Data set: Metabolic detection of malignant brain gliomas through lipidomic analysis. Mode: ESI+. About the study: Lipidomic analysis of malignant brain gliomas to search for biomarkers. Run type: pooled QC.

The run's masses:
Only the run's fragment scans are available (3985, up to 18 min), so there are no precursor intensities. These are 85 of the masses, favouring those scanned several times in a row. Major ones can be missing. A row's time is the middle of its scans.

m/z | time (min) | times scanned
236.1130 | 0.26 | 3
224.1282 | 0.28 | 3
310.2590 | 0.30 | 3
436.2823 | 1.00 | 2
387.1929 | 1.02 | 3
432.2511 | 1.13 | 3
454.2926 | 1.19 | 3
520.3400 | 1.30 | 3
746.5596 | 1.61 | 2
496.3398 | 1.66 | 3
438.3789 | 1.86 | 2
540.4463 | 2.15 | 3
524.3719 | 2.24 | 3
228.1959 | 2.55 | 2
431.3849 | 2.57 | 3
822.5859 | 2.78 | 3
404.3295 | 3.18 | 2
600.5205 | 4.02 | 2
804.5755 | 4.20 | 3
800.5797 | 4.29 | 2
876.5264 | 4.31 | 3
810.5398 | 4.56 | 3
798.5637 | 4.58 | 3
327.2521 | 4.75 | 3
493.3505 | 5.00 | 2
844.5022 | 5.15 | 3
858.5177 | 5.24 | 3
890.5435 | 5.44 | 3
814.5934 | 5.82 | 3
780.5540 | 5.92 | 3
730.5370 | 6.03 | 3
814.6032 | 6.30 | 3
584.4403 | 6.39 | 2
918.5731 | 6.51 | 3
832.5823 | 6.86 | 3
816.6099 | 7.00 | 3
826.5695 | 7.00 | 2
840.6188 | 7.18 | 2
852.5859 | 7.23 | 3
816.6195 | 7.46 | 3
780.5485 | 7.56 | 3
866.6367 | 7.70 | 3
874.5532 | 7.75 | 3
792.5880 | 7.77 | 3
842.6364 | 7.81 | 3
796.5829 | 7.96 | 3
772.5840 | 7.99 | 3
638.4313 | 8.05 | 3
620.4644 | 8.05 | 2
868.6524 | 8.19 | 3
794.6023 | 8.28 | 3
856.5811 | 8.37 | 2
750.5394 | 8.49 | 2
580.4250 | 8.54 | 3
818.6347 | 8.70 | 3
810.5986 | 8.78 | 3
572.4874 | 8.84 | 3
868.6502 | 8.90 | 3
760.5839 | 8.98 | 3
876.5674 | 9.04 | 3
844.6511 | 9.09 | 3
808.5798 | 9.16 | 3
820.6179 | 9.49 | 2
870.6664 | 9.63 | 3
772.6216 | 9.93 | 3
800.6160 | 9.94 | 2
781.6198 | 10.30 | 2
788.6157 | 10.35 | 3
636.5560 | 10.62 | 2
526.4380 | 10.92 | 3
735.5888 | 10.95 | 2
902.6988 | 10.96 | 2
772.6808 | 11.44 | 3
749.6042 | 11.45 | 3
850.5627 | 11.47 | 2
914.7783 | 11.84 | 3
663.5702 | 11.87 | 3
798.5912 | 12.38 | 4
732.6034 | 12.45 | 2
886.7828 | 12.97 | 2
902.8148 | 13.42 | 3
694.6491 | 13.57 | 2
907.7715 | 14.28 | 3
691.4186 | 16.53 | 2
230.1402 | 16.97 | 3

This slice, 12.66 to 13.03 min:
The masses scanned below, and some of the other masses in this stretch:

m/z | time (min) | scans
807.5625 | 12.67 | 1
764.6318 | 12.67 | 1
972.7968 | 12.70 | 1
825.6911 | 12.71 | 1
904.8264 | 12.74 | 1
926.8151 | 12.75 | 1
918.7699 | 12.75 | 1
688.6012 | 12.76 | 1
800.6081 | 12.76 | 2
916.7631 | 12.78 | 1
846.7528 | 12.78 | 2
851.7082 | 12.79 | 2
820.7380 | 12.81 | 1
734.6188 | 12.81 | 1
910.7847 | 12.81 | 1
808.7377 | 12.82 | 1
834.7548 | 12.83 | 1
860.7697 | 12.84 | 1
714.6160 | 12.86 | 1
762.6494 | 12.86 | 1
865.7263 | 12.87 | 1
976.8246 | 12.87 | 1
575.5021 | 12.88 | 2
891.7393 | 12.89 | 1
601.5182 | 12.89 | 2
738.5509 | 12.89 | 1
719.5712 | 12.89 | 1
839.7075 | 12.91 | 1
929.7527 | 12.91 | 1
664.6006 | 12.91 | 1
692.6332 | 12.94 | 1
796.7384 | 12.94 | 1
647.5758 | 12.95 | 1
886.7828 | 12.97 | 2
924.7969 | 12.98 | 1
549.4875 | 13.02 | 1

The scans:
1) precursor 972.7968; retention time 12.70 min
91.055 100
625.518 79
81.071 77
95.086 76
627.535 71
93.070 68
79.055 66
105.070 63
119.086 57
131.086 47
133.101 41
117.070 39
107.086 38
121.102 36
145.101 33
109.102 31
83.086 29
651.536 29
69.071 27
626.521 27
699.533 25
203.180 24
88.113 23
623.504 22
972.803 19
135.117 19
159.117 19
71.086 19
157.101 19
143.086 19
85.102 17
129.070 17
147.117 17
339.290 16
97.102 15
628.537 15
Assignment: The ion is C63H106NO6+. Estimated probability 1.00. Likely class: Glycerolipids.
Peaks: m/z 972.803 C63H106NO6+ (precursor); m/z 699.533 C47H71O4+; m/z 651.536 C43H71O4+; m/z 627.535 C41H71O4+; m/z 625.518 C41H69O4+; m/z 623.504 C41H67O4+; m/z 339.290 C21H39O3+; m/z 203.180 C15H23+; m/z 159.117 C12H15+; m/z 157.101 C12H13+; m/z 147.117 C11H15+; m/z 145.101 C11H13+; m/z 143.086 C11H11+; m/z 135.117 C10H15+; m/z 133.101 C10H13+; m/z 131.086 C10H11+; m/z 129.070 C10H9+; m/z 121.102 C9H13+; m/z 119.086 C9H11+; m/z 117.070 C9H9+; m/z 109.102 C8H13+; m/z 107.086 C8H11+; m/z 105.070 C8H9+; m/z 97.102 C7H13+; m/z 95.086 C7H11+; m/z 93.070 C7H9+; m/z 91.055 C7H7+; m/z 85.102 C6H13+; m/z 83.086 C6H11+; m/z 81.071 C6H9+; m/z 79.055 C6H7+; m/z 71.086 C5H11+; m/z 69.071 C5H9+

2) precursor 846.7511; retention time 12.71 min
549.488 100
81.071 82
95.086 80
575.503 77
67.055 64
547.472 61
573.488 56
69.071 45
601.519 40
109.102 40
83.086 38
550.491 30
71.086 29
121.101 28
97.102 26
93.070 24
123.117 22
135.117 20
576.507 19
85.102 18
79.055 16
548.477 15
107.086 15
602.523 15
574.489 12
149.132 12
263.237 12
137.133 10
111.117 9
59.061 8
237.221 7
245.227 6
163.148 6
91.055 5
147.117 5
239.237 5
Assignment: Level 3: TG 50:3 | C53H96O6 | [M+NH4]+.
Peaks: m/z 601.519 C39H69O4+; m/z 575.503 C37H67O4+; m/z 573.488 C37H65O4+; m/z 549.488 C35H65O4+; m/z 547.472 C35H63O4+; m/z 263.237 C18H31O+; m/z 245.227 C18H29+; m/z 239.237 C16H31O+; m/z 237.221 C16H29O+; m/z 163.148 C12H19+; m/z 149.132 C11H17+; m/z 147.117 C11H15+; m/z 137.133 C10H17+; m/z 135.117 C10H15+; m/z 123.117 C9H15+; m/z 121.101 C9H13+; m/z 111.117 C8H15+; m/z 109.102 C8H13+; m/z 107.086 C8H11+; m/z 97.102 C7H13+; m/z 95.086 C7H11+; m/z 93.070 C7H9+; m/z 91.055 C7H7+; m/z 85.102 C6H13+; m/z 83.086 C6H11+; m/z 81.071 C6H9+; m/z 79.055 C6H7+; m/z 71.086 C5H11+; m/z 69.071 C5H9+; m/z 67.055 C5H7+

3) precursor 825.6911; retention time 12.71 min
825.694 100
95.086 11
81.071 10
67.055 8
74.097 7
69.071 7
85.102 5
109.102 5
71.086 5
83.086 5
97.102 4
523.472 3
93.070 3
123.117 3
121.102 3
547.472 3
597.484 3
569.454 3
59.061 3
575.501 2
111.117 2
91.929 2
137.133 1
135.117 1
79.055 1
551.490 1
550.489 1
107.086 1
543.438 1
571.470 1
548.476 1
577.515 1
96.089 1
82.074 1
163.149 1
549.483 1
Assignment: C51H94NaO6+; most likely C51H94O6 as [M+Na]+. No structure assigned. Estimated probability 0.92. Likely class: Glycerolipids.
Peaks: m/z 825.694 C51H94NaO6+ (precursor); m/z 597.484 C37H66NaO4+; m/z 577.515 C35H70NaO4+; m/z 575.501 C35H68NaO4+; m/z 571.470 C35H64NaO4+; m/z 569.454 C35H62NaO4+; m/z 543.438 C33H60NaO4+; m/z 163.149 C12H19+; m/z 137.133 C10H17+; m/z 135.117 C10H15+; m/z 123.117 C9H15+; m/z 121.102 C9H13+; m/z 111.117 C8H15+; m/z 109.102 C8H13+; m/z 107.086 C8H11+; m/z 97.102 C7H13+; m/z 95.086 C7H11+; m/z 93.070 C7H9+; m/z 85.102 C6H13+; m/z 83.086 C6H11+; m/z 81.071 C6H9+; m/z 79.055 C6H7+; m/z 71.086 C5H11+; m/z 69.071 C5H9+; m/z 67.055 C5H7+

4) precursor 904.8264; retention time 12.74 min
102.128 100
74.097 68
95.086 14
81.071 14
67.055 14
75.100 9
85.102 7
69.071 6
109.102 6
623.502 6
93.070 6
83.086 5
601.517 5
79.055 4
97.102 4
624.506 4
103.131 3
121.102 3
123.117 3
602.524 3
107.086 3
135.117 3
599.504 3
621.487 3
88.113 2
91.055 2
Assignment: The ion is C57H110NO6+. Estimated probability 0.96. Likely class: Glycerolipids.
Peaks: m/z 109.102 C8H13+; m/z 95.086 C7H11+; m/z 93.070 C7H9+; m/z 85.102 C6H13+; m/z 83.086 C6H11+; m/z 81.071 C6H9+; m/z 79.055 C6H7+; m/z 69.071 C5H9+; m/z 67.055 C5H7+

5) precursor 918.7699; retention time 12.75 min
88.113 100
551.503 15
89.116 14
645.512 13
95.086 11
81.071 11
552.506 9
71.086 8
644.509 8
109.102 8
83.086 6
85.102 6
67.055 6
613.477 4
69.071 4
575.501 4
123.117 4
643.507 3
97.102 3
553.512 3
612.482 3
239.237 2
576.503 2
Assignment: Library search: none. Formula: undetermined. Low-mass fragments fit 109.102 C8H13+, 95.086 C7H11+, 88.113 C5H14N+, 85.102 C6H13+, 83.086 C6H11+, 81.071 C6H9+, 71.086 C5H11+, 67.055 C5H7+.

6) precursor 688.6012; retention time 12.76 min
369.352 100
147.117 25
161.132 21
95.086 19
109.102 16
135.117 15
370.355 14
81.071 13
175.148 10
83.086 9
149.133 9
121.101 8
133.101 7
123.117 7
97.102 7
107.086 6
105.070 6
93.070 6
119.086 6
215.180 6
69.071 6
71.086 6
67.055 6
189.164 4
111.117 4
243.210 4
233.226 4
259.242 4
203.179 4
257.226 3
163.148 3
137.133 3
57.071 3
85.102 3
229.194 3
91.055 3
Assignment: Level 3: CE 20:5 | C47H74O2 | [M+NH4]+.
Peaks: m/z 369.352 C27H45+; m/z 215.180 C16H23+; m/z 189.164 C14H21+; m/z 175.148 C13H19+; m/z 161.132 C12H17+; m/z 149.133 C11H17+; m/z 147.117 C11H15+; m/z 135.117 C10H15+; m/z 133.101 C10H13+; m/z 123.117 C9H15+; m/z 121.101 C9H13+; m/z 119.086 C9H11+; m/z 111.117 C8H15+; m/z 109.102 C8H13+; m/z 107.086 C8H11+; m/z 105.070 C8H9+; m/z 97.102 C7H13+; m/z 95.086 C7H11+; m/z 93.070 C7H9+; m/z 83.086 C6H11+; m/z 81.071 C6H9+; m/z 71.086 C5H11+; m/z 69.071 C5H9+; m/z 67.055 C5H7+

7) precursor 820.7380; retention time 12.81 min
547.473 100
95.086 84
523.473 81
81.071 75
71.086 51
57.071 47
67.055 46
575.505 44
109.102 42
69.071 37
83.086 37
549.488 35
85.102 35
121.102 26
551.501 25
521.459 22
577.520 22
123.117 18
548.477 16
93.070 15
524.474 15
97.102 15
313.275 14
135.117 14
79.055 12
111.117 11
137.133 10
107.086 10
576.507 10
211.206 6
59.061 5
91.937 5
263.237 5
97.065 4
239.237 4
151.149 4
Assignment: triacylglycerol; TG 48:2; C51H94O6; [M+NH4]+.
Peaks: m/z 577.520 C37H69O4+; m/z 575.505 C37H67O4+; m/z 549.488 C35H65O4+; m/z 547.473 C35H63O4+; m/z 523.473 C33H63O4+; m/z 521.459 C33H61O4+; m/z 313.275 C19H37O3+; m/z 263.237 C18H31O+; m/z 239.237 C16H31O+; m/z 211.206 C14H27O+; m/z 151.149 C11H19+; m/z 137.133 C10H17+; m/z 135.117 C10H15+; m/z 123.117 C9H15+; m/z 121.102 C9H13+; m/z 111.117 C8H15+; m/z 109.102 C8H13+; m/z 107.086 C8H11+; m/z 97.102 C7H13+; m/z 97.065 C6H9O+; m/z 95.086 C7H11+; m/z 93.070 C7H9+; m/z 85.102 C6H13+; m/z 83.086 C6H11+; m/z 81.071 C6H9+; m/z 79.055 C6H7+; m/z 71.086 C5H11+; m/z 69.071 C5H9+; m/z 67.055 C5H7+; m/z 57.071 C4H9+

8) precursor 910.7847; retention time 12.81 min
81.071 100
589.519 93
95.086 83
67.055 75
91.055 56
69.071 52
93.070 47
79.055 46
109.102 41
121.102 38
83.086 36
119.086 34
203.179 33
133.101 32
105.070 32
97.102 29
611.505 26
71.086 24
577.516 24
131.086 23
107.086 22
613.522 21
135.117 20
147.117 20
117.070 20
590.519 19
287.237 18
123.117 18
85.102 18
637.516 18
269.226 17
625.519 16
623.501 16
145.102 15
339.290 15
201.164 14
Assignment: [M+NH4]+ of TG 55:6, C58H100O6 (rule-based lipid annotation).
Peaks: m/z 625.519 C41H69O4+; m/z 623.501 C41H67O4+; m/z 613.522 C40H69O4+; m/z 611.505 C40H67O4+; m/z 590.519 C37H68NO4+; m/z 589.519 C38H69O4+; m/z 339.290 C21H39O3+; m/z 287.237 C20H31O+; m/z 269.226 C20H29+; m/z 203.179 C15H23+; m/z 201.164 C15H21+; m/z 147.117 C11H15+; m/z 145.102 C11H13+; m/z 135.117 C10H15+; m/z 133.101 C10H13+; m/z 131.086 C10H11+; m/z 123.117 C9H15+; m/z 121.102 C9H13+; m/z 119.086 C9H11+; m/z 117.070 C9H9+; m/z 109.102 C8H13+; m/z 107.086 C8H11+; m/z 105.070 C8H9+; m/z 97.102 C7H13+; m/z 95.086 C7H11+; m/z 93.070 C7H9+; m/z 91.055 C7H7+; m/z 85.102 C6H13+; m/z 83.086 C6H11+; m/z 81.071 C6H9+; m/z 79.055 C6H7+; m/z 71.086 C5H11+; m/z 69.071 C5H9+; m/z 67.055 C5H7+

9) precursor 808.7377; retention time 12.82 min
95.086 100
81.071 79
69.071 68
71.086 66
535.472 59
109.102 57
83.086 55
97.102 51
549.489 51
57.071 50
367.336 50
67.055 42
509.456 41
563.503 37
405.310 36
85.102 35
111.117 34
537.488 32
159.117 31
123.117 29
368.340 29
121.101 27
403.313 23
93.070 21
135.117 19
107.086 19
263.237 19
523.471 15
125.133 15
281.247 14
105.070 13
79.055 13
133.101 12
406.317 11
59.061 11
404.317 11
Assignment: The ion is C50H98NO6+. Estimated probability 0.95. Likely class: Glycerolipids.
Peaks: m/z 563.503 C36H67O4+; m/z 549.489 C35H65O4+; m/z 537.488 C34H65O4+; m/z 535.472 C34H63O4+; m/z 523.471 C33H63O4+; m/z 509.456 C32H61O4+; m/z 406.317 C21H44NO6+; m/z 367.336 C27H43+; m/z 281.247 C18H33O2+; m/z 263.237 C18H31O+; m/z 159.117 C12H15+; m/z 135.117 C10H15+; m/z 133.101 C10H13+; m/z 125.133 C9H17+; m/z 123.117 C9H15+; m/z 121.101 C9H13+; m/z 111.117 C8H15+; m/z 109.102 C8H13+; m/z 107.086 C8H11+; m/z 105.070 C8H9+; m/z 97.102 C7H13+; m/z 95.086 C7H11+; m/z 93.070 C7H9+; m/z 85.102 C6H13+; m/z 83.086 C6H11+; m/z 81.071 C6H9+; m/z 79.055 C6H7+; m/z 71.086 C5H11+; m/z 69.071 C5H9+; m/z 67.055 C5H7+; m/z 57.071 C4H9+

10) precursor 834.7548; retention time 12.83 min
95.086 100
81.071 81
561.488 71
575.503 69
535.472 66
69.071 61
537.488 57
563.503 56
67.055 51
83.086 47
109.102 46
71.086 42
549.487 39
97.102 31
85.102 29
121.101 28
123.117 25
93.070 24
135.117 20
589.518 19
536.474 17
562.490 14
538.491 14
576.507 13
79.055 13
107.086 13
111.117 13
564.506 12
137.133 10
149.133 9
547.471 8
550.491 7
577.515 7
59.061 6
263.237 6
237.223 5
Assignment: [M+NH4]+ of TG 49:2, C52H96O6 (rule-based lipid annotation). Sum composition; the individual chains are not resolved.
Peaks: m/z 589.518 C38H69O4+; m/z 575.503 C37H67O4+; m/z 563.503 C36H67O4+; m/z 561.488 C36H65O4+; m/z 549.487 C35H65O4+; m/z 547.471 C35H63O4+; m/z 537.488 C34H65O4+; m/z 535.472 C34H63O4+; m/z 263.237 C18H31O+; m/z 237.223 C16H29O+; m/z 149.133 C11H17+; m/z 137.133 C10H17+; m/z 135.117 C10H15+; m/z 123.117 C9H15+; m/z 121.101 C9H13+; m/z 111.117 C8H15+; m/z 109.102 C8H13+; m/z 107.086 C8H11+; m/z 97.102 C7H13+; m/z 95.086 C7H11+; m/z 93.070 C7H9+; m/z 85.102 C6H13+; m/z 83.086 C6H11+; m/z 81.071 C6H9+; m/z 79.055 C6H7+; m/z 71.086 C5H11+; m/z 69.071 C5H9+; m/z 67.055 C5H7+

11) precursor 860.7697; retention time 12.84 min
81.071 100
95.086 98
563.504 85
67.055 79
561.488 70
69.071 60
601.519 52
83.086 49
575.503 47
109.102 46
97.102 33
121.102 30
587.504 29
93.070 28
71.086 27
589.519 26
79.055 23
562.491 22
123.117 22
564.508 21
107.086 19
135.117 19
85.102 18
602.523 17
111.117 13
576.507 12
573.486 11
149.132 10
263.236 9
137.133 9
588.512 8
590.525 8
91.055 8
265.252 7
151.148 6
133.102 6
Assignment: [M+NH4]+ of TG 51:3, C54H98O6 (rule-based lipid annotation).
Peaks: m/z 601.519 C39H69O4+; m/z 589.519 C38H69O4+; m/z 587.504 C38H67O4+; m/z 575.503 C37H67O4+; m/z 573.486 C37H65O4+; m/z 563.504 C36H67O4+; m/z 561.488 C36H65O4+; m/z 265.252 C18H33O+; m/z 263.236 C18H31O+; m/z 151.148 C11H19+; m/z 149.132 C11H17+; m/z 137.133 C10H17+; m/z 135.117 C10H15+; m/z 133.102 C10H13+; m/z 123.117 C9H15+; m/z 121.102 C9H13+; m/z 111.117 C8H15+; m/z 109.102 C8H13+; m/z 107.086 C8H11+; m/z 97.102 C7H13+; m/z 95.086 C7H11+; m/z 93.070 C7H9+; m/z 91.055 C7H7+; m/z 85.102 C6H13+; m/z 83.086 C6H11+; m/z 81.071 C6H9+; m/z 79.055 C6H7+; m/z 71.086 C5H11+; m/z 69.071 C5H9+; m/z 67.055 C5H7+

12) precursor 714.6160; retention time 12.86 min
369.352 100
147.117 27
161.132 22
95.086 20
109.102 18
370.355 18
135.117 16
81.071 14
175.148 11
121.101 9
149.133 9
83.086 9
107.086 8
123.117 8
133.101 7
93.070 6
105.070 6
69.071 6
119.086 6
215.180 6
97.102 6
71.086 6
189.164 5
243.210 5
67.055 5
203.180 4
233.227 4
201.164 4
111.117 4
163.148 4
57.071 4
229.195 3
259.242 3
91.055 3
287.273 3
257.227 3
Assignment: Level 3: CE 22:6 | C49H76O2 | [M+NH4]+.
Peaks: m/z 369.352 C27H45+; m/z 243.210 C18H27+; m/z 233.227 C17H29+; m/z 215.180 C16H23+; m/z 203.180 C15H23+; m/z 189.164 C14H21+; m/z 175.148 C13H19+; m/z 161.132 C12H17+; m/z 149.133 C11H17+; m/z 147.117 C11H15+; m/z 135.117 C10H15+; m/z 133.101 C10H13+; m/z 123.117 C9H15+; m/z 121.101 C9H13+; m/z 119.086 C9H11+; m/z 109.102 C8H13+; m/z 107.086 C8H11+; m/z 105.070 C8H9+; m/z 97.102 C7H13+; m/z 95.086 C7H11+; m/z 93.070 C7H9+; m/z 83.086 C6H11+; m/z 81.071 C6H9+; m/z 71.086 C5H11+; m/z 69.071 C5H9+; m/z 67.055 C5H7+

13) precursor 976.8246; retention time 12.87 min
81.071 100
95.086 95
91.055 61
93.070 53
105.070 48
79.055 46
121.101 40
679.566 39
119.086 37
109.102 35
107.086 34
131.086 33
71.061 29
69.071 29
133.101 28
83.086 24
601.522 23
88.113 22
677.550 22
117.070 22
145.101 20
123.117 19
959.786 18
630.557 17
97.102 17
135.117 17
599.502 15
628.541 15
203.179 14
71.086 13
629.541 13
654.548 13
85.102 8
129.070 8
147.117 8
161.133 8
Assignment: The ion is C63H110NO6+. Estimated probability 0.99. Likely class: Glycerolipids.
Peaks: m/z 679.566 C45H75O4+; m/z 677.550 C45H73O4+; m/z 654.548 C42H72NO4+; m/z 630.557 C41H74O4+•; m/z 629.541 C40H71NO4+•; m/z 628.541 C41H72O4+•; m/z 601.522 C39H69O4+; m/z 599.502 C39H67O4+; m/z 203.179 C15H23+; m/z 161.133 C12H17+; m/z 147.117 C11H15+; m/z 145.101 C11H13+; m/z 135.117 C10H15+; m/z 133.101 C10H13+; m/z 131.086 C10H11+; m/z 129.070 C10H9+; m/z 123.117 C9H15+; m/z 121.101 C9H13+; m/z 119.086 C9H11+; m/z 117.070 C9H9+; m/z 109.102 C8H13+; m/z 107.086 C8H11+; m/z 105.070 C8H9+; m/z 97.102 C7H13+; m/z 95.086 C7H11+; m/z 93.070 C7H9+; m/z 91.055 C7H7+; m/z 85.102 C6H13+; m/z 83.086 C6H11+; m/z 81.071 C6H9+; m/z 79.055 C6H7+; m/z 71.086 C5H11+; m/z 69.071 C5H9+

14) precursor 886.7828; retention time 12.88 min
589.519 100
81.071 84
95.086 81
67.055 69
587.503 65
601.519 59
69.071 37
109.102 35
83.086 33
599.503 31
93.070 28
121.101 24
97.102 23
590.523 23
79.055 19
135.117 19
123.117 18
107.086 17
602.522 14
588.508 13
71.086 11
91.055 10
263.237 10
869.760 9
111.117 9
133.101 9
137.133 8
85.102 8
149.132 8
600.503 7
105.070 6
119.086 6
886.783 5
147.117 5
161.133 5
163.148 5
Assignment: triacylglycerol; TG 53:4; C56H100O6; [M+NH4]+.
Peaks: m/z 886.783 C56H104NO6+ (precursor); m/z 869.760 C56H101O6+ loss of NH3; m/z 601.519 C39H69O4+; m/z 600.503 C38H66NO4+; m/z 599.503 C39H67O4+; m/z 589.519 C38H69O4+; m/z 587.503 C38H67O4+; m/z 263.237 C18H31O+; m/z 163.148 C12H19+; m/z 161.133 C12H17+; m/z 149.132 C11H17+; m/z 147.117 C11H15+; m/z 137.133 C10H17+; m/z 135.117 C10H15+; m/z 133.101 C10H13+; m/z 123.117 C9H15+; m/z 121.101 C9H13+; m/z 119.086 C9H11+; m/z 111.117 C8H15+; m/z 109.102 C8H13+; m/z 107.086 C8H11+; m/z 105.070 C8H9+; m/z 97.102 C7H13+; m/z 95.086 C7H11+; m/z 93.070 C7H9+; m/z 91.055 C7H7+; m/z 85.102 C6H13+; m/z 83.086 C6H11+; m/z 81.071 C6H9+; m/z 79.055 C6H7+; m/z 71.086 C5H11+; m/z 69.071 C5H9+; m/z 67.055 C5H7+

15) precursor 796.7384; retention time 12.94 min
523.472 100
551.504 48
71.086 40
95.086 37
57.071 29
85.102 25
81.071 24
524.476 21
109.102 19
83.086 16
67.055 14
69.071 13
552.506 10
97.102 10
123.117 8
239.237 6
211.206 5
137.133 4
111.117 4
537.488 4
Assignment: Lipid: TG 46:0 (C49H94O6, [M+NH4]+).
Peaks: m/z 551.504 C35H67O4+; m/z 523.472 C33H63O4+; m/z 239.237 C16H31O+; m/z 211.206 C14H27O+; m/z 137.133 C10H17+; m/z 123.117 C9H15+; m/z 111.117 C8H15+; m/z 109.102 C8H13+; m/z 97.102 C7H13+; m/z 95.086 C7H11+; m/z 85.102 C6H13+; m/z 83.086 C6H11+; m/z 81.071 C6H9+; m/z 71.086 C5H11+; m/z 69.071 C5H9+; m/z 67.055 C5H7+; m/z 57.071 C4H9+

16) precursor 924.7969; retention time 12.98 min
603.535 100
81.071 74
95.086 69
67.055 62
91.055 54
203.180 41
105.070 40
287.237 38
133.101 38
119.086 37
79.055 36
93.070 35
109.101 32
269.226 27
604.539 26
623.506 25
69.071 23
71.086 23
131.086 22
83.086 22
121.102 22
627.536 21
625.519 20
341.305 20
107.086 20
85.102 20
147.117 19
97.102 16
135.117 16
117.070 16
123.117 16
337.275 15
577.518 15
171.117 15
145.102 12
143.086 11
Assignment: Lipid: TG 56:6 (C59H102O6, [M+NH4]+).
Peaks: m/z 627.536 C41H71O4+; m/z 625.519 C41H69O4+; m/z 623.506 C41H67O4+; m/z 603.535 C39H71O4+; m/z 577.518 C37H69O4+; m/z 341.305 C21H41O3+; m/z 337.275 C21H37O3+; m/z 287.237 C20H31O+; m/z 269.226 C20H29+; m/z 203.180 C15H23+; m/z 171.117 C13H15+; m/z 147.117 C11H15+; m/z 145.102 C11H13+; m/z 143.086 C11H11+; m/z 135.117 C10H15+; m/z 133.101 C10H13+; m/z 131.086 C10H11+; m/z 123.117 C9H15+; m/z 121.102 C9H13+; m/z 119.086 C9H11+; m/z 117.070 C9H9+; m/z 109.101 C8H13+; m/z 107.086 C8H11+; m/z 105.070 C8H9+; m/z 97.102 C7H13+; m/z 95.086 C7H11+; m/z 93.070 C7H9+; m/z 91.055 C7H7+; m/z 85.102 C6H13+; m/z 83.086 C6H11+; m/z 81.071 C6H9+; m/z 79.055 C6H7+; m/z 71.086 C5H11+; m/z 69.071 C5H9+; m/z 67.055 C5H7+

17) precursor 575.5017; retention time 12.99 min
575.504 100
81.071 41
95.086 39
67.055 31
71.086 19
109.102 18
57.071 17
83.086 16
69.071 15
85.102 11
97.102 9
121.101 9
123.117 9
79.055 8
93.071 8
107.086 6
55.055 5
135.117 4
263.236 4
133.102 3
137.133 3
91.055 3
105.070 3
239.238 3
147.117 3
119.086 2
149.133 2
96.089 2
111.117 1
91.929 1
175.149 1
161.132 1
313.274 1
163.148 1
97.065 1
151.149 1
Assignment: The ion is C37H67O4+. Estimated probability 1.00. Likely class: Glycerolipids.
Peaks: m/z 575.504 C37H67O4+ (precursor); m/z 263.236 C18H31O+; m/z 239.238 C16H31O+; m/z 149.133 C11H17+; m/z 147.117 C11H15+; m/z 137.133 C10H17+; m/z 135.117 C10H15+; m/z 133.102 C10H13+; m/z 123.117 C9H15+; m/z 121.101 C9H13+; m/z 119.086 C9H11+; m/z 109.102 C8H13+; m/z 107.086 C8H11+; m/z 105.070 C8H9+; m/z 97.102 C7H13+; m/z 95.086 C7H11+; m/z 93.071 C7H9+; m/z 91.055 C7H7+; m/z 85.102 C6H13+; m/z 83.086 C6H11+; m/z 81.071 C6H9+; m/z 79.055 C6H7+; m/z 71.086 C5H11+; m/z 69.071 C5H9+; m/z 67.055 C5H7+; m/z 57.071 C4H9+; m/z 55.055 C4H7+

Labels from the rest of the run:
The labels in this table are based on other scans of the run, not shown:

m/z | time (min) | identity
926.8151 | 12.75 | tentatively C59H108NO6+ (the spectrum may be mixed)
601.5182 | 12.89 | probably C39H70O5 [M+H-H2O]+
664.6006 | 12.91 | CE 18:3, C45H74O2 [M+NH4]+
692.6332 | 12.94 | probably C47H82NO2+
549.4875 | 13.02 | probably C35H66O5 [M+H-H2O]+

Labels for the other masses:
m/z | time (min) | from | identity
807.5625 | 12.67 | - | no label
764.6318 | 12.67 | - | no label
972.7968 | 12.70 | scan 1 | C63H106NO6+
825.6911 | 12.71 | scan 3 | probably C51H94O6 [M+Na]+
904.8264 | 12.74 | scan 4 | C57H110NO6+
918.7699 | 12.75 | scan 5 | no label
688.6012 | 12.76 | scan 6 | CE 20:5, C47H74O2 [M+NH4]+
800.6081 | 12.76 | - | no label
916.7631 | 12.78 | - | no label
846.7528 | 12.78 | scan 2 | TG 50:3, C53H96O6 [M+NH4]+
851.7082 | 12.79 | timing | probably [M+Na]+ of the molecule that gives 846.7528 (TG 50:3)
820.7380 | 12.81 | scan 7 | TG 48:2, C51H94O6 [M+NH4]+
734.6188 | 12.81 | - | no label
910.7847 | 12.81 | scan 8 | TG 55:6, C58H100O6 [M+NH4]+
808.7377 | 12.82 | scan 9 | C50H98NO6+
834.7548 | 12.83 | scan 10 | TG 49:2, C52H96O6 [M+NH4]+
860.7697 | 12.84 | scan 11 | TG 51:3, C54H98O6 [M+NH4]+
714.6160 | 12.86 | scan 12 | CE 22:6, C49H76O2 [M+NH4]+
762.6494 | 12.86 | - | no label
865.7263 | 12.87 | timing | probably [M+Na]+ of the molecule that gives 860.7697 (TG 51:3)
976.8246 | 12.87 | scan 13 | C63H110NO6+
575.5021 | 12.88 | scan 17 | C37H67O4+
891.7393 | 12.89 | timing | probably [M+Na]+ of the molecule that gives 886.7828 (TG 53:4)
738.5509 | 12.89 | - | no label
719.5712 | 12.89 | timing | probably [M+Na]+ of the molecule that gives 714.6160 (CE 22:6)
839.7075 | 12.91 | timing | probably [M+Na]+ of the molecule that gives 834.7548 (TG 49:2)
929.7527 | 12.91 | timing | probably [M+Na]+ of the molecule that gives 924.7969 (TG 56:6)
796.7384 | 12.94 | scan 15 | TG 46:0, C49H94O6 [M+NH4]+
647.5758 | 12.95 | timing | probably [M+H]+ of the molecule that gives 664.6006 (CE 18:3)
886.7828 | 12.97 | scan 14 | TG 53:4, C56H100O6 [M+NH4]+
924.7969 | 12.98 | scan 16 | TG 56:6, C59H102O6 [M+NH4]+

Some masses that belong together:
- At 12.78 min, 2 masses probably come from one molecule, TG 50:3 (C53H96O6): 846.7528 [M+NH4]+ and 851.7082 [M+Na]+.
- At 12.83 min, 2 masses probably come from one molecule, TG 49:2 (C52H96O6): 834.7548 [M+NH4]+ and 839.7075 [M+Na]+.
- At 12.84 min, 2 masses probably come from one molecule, TG 51:3 (C54H98O6): 860.7697 [M+NH4]+ and 865.7263 [M+Na]+.
- At 12.86 min, 2 masses probably come from one molecule, CE 22:6 (C49H76O2): 714.6160 [M+NH4]+ and 719.5712 [M+Na]+.
- At 12.91 min, 2 masses probably come from one molecule, CE 18:3 (C45H74O2): 664.6006 [M+NH4]+ and 647.5758 [M+H]+.
- At 12.97 min, 2 masses probably come from one molecule, TG 53:4 (C56H100O6): 886.7828 [M+NH4]+ and 891.7393 [M+Na]+.
- At 12.98 min, 2 masses probably come from one molecule, TG 56:6 (C59H102O6): 924.7969 [M+NH4]+ and 929.7527 [M+Na]+.